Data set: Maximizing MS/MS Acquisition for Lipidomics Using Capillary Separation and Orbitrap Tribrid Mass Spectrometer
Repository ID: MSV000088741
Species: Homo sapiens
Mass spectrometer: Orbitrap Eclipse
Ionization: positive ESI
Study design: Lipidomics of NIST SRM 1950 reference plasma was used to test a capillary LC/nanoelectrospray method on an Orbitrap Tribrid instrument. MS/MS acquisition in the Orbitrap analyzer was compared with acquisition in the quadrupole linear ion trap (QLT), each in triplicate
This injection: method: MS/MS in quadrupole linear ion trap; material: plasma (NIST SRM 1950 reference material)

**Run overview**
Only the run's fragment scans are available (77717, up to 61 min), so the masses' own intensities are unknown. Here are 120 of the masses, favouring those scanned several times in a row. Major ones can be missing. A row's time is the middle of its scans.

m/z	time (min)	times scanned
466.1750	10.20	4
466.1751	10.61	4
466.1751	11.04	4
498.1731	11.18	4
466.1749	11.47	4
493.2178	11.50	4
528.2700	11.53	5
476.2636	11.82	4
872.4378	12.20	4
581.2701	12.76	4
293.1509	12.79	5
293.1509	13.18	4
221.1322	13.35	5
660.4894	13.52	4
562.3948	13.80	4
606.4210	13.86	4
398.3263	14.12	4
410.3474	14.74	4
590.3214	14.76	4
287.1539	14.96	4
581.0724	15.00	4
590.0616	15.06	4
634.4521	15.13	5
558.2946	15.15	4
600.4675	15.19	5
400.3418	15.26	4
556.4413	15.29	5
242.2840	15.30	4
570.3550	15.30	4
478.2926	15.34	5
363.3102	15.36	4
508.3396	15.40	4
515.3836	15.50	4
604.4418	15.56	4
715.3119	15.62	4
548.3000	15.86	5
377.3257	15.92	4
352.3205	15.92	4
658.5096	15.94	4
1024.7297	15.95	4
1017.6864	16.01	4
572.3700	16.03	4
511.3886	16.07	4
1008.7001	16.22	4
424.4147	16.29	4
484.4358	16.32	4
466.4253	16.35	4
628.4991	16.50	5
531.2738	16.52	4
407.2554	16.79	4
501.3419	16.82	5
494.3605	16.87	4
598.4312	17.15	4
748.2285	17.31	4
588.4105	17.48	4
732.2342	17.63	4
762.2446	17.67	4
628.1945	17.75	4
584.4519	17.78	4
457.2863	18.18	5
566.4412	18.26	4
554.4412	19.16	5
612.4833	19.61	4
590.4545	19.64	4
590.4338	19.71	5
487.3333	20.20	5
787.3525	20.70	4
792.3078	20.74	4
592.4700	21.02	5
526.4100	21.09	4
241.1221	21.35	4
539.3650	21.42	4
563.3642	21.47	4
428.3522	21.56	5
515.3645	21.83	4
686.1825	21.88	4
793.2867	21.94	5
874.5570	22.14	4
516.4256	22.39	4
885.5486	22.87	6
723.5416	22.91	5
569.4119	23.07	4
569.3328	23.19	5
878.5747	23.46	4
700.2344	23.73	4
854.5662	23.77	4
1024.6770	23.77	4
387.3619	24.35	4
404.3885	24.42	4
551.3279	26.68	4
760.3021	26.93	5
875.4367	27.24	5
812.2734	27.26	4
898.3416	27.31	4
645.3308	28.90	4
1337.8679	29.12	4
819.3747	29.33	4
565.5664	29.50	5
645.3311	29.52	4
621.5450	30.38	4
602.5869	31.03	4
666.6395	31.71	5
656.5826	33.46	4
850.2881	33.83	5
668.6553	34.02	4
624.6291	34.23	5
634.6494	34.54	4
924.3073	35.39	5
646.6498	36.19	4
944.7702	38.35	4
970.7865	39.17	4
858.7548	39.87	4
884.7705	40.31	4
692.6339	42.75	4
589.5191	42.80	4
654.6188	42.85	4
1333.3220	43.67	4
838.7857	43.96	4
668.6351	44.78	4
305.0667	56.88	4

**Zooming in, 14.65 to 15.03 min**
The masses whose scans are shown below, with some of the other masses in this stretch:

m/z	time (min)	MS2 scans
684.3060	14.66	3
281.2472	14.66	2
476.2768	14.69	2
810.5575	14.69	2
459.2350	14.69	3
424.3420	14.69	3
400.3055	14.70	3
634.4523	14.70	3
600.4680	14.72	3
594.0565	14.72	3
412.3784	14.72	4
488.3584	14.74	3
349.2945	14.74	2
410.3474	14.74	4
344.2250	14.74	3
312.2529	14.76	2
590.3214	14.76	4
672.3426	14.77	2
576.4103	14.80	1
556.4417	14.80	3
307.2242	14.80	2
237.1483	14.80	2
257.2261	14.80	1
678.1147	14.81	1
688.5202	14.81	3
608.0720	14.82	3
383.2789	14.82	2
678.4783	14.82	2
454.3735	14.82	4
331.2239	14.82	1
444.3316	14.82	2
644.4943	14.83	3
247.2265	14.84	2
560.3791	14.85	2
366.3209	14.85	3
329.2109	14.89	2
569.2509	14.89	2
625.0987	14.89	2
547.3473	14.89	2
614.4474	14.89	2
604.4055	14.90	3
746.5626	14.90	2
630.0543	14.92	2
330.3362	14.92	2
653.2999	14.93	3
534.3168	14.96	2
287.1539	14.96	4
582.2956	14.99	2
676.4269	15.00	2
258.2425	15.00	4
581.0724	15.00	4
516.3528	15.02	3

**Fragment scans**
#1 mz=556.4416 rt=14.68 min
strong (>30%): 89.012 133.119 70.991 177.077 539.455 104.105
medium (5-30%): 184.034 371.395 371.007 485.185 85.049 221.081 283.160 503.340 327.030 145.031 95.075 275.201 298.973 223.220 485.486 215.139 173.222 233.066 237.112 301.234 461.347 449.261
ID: Tentative composition C28H62NO9+. A better scan would help confirm this. Much of the strong signal is not assigned to this ion.

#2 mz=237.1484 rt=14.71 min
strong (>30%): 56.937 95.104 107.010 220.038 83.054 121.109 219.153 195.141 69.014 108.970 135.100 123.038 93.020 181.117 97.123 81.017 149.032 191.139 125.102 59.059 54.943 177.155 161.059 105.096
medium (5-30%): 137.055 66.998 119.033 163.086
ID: Tentative composition C14H21O3+. A better scan would help confirm this. Much of the strong signal is not assigned to this ion.

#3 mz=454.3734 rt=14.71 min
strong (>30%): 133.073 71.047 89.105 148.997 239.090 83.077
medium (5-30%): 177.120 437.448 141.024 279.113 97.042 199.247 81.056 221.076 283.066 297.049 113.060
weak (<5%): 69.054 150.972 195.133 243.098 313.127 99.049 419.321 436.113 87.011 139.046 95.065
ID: The ion is C23H52NO7+. A better scan would help confirm this. Much of the strong signal is not assigned to this ion.

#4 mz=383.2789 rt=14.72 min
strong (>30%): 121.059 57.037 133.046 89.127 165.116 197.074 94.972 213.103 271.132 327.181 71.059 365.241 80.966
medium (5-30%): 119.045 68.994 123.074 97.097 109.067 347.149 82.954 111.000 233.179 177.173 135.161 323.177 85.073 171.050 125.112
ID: Tentative composition C22H39O5+. A better scan would help confirm this.

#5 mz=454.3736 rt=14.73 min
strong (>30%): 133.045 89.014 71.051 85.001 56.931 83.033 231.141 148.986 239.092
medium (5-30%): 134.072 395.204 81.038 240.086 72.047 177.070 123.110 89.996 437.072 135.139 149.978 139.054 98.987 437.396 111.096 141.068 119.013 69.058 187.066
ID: The ion is C23H52NO7+. A better scan would help confirm this. Much of the strong signal is not assigned to this ion.

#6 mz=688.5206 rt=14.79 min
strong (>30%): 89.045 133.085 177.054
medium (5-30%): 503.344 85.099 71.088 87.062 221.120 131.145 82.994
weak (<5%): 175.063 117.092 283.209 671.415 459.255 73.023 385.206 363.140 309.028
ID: Tentative composition C34H74NO12+. A better scan would help confirm this.

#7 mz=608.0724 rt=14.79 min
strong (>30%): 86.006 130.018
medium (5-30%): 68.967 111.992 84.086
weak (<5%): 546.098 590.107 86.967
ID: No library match. No confident formula.

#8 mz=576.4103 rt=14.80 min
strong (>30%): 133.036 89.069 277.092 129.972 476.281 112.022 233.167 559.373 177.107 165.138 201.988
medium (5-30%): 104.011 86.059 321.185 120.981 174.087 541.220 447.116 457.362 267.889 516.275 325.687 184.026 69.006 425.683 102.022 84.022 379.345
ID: The ion is C30H58NO9+. A better scan would help confirm this.

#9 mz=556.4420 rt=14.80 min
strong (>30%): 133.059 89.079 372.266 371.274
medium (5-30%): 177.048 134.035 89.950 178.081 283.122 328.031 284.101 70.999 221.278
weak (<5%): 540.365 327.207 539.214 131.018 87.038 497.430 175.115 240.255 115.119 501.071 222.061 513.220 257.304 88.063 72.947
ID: Tentative composition C28H62NO9+. A better scan would help confirm this. Much of the strong signal is not assigned to this ion.

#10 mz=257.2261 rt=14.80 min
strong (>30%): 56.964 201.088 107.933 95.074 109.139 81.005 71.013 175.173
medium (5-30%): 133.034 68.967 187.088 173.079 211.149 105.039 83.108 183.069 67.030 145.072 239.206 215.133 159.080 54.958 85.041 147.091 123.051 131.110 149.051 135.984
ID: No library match. No confident formula.

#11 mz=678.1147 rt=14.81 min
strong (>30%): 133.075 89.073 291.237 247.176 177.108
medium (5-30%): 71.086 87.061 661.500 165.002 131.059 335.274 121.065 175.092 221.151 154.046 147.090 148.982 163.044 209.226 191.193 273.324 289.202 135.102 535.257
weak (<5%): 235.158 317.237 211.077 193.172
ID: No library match. No confident formula.

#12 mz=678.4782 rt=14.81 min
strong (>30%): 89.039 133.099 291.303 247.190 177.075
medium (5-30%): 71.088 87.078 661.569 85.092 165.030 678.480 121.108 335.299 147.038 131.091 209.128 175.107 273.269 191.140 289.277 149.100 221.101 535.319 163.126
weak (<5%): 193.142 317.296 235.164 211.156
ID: Likely formula C35H64O11 ([M+NH4]+, ion C35H68NO11+). A better scan would help confirm this.
Candidates for C35H64O11 [M+NH4]+, with the chance of each:
- CCCCCCCCCc1ccc(OCCOCCOCCOCCOCCOCCOCCOCCOCCOCCO)cc1 (0.14)
- CCCCCCC(C)(C)c1ccc(OCCOCCOCCOCCOCCOCCOCCOCCOCCOCCO)cc1 (0.11)
- CC(C)CC(C)CC(C)c1ccc(OCCOCCOCCOCCOCCOCCOCCOCCOCCOCCO)cc1 (0.05)
- something else (0.70)
Assigned peaks:
- 678.480: C35H68NO11+ (precursor)
- 291.303: C21H39+
- 247.190: C13H27O4+
- 221.101: C9H17O6+
- 193.142: C9H21O4+
- 177.075: C7H13O5+
- 89.039: C7H5+

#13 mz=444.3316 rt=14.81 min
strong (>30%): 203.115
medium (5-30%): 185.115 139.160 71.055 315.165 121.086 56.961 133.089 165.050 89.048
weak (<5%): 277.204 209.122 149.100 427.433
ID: The ion is C24H46NO6+. A better scan would help confirm this.
Assigned peaks:
- 121.086: C5H13O3+

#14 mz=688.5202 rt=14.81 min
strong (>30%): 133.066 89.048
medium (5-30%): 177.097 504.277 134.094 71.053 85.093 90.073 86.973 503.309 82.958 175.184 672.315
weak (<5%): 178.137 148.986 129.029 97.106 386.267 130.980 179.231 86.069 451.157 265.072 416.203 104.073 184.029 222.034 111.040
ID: Tentative composition C34H74NO12+. A better scan would help confirm this.

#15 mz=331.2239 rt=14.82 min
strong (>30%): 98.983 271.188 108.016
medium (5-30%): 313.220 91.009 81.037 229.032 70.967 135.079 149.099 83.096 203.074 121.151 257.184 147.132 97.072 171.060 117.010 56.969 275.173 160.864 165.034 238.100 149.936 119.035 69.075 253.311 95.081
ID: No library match. No confident formula.

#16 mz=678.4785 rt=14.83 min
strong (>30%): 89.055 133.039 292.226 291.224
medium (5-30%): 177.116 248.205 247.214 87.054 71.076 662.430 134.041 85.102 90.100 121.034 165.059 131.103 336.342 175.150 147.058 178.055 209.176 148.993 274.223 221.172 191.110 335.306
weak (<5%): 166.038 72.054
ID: The ion is C35H68NO11+. A better scan would help confirm this. Much of the strong signal is not assigned to this ion.

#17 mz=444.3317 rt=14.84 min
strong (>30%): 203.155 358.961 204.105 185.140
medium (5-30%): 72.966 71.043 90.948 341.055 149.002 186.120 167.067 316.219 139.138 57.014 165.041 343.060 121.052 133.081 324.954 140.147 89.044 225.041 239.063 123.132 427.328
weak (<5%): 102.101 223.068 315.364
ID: The ion is C24H46NO6+. A better scan would help confirm this. Much of the strong signal is not assigned to this ion.

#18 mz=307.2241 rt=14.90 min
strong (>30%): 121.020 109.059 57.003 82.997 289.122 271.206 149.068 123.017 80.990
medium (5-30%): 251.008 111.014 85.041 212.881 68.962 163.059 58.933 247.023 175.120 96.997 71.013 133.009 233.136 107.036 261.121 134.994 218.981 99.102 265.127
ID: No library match. No confident formula.

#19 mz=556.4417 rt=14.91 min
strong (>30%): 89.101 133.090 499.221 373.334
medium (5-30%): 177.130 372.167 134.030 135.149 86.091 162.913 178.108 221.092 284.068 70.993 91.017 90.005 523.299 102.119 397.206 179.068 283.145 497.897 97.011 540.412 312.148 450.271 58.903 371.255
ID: Tentative composition C28H62NO9+. Much of the strong signal is not assigned to this ion.

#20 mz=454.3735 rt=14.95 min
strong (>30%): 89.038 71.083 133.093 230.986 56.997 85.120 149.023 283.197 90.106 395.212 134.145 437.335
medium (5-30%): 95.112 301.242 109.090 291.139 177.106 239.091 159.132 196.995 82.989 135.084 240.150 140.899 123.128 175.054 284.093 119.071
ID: The ion is C23H52NO7+. A better scan would help confirm this. Much of the strong signal is not assigned to this ion.

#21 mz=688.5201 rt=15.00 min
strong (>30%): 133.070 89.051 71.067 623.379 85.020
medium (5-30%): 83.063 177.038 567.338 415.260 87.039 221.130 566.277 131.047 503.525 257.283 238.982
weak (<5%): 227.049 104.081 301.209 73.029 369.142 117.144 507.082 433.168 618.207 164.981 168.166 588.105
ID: Tentative composition C34H74NO12+. A better scan would help confirm this. Much of the strong signal is not assigned to this ion.

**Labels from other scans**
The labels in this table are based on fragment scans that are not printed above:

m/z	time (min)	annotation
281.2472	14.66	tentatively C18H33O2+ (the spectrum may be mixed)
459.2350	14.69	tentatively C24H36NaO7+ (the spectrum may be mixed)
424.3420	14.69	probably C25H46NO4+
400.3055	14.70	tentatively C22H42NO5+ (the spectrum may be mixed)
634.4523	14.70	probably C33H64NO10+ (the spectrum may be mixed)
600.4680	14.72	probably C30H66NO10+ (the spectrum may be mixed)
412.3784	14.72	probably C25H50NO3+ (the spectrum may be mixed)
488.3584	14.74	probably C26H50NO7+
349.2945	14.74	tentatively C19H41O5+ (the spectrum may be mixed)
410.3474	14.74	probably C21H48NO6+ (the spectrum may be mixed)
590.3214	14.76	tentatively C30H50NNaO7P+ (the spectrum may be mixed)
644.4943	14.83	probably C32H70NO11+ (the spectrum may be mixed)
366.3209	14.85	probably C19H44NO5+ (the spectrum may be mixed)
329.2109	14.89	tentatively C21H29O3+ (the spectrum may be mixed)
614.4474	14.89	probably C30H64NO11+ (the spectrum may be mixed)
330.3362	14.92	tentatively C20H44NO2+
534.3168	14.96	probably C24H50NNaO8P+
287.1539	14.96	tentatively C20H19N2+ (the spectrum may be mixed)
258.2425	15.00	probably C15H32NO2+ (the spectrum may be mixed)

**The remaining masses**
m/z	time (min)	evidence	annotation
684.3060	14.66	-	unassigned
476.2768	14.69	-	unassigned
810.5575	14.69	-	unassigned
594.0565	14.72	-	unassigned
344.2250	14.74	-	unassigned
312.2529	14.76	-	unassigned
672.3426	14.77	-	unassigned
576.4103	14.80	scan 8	probably C30H58NO9+
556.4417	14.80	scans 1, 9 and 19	tentatively C28H62NO9+ (the spectrum may be mixed)
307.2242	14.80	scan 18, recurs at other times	unassigned (perhaps background, or a peak's tail)
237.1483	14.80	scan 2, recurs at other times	tentatively C14H21O3+ (the spectrum may be mixed) (perhaps background, or a peak's tail)
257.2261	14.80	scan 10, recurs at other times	unassigned (perhaps background, or a peak's tail)
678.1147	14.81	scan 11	unassigned
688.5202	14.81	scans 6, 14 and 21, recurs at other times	tentatively C34H74NO12+ (perhaps background, or a peak's tail)
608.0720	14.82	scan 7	unassigned
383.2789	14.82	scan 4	tentatively C22H39O5+
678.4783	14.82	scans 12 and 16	probably C35H64O11 [M+NH4]+
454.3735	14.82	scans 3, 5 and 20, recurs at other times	probably C23H52NO7+ (the spectrum may be mixed) (perhaps background, or a peak's tail)
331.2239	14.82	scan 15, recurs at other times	unassigned (perhaps background, or a peak's tail)
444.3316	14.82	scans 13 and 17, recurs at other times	probably C24H46NO6+ (perhaps background, or a peak's tail)
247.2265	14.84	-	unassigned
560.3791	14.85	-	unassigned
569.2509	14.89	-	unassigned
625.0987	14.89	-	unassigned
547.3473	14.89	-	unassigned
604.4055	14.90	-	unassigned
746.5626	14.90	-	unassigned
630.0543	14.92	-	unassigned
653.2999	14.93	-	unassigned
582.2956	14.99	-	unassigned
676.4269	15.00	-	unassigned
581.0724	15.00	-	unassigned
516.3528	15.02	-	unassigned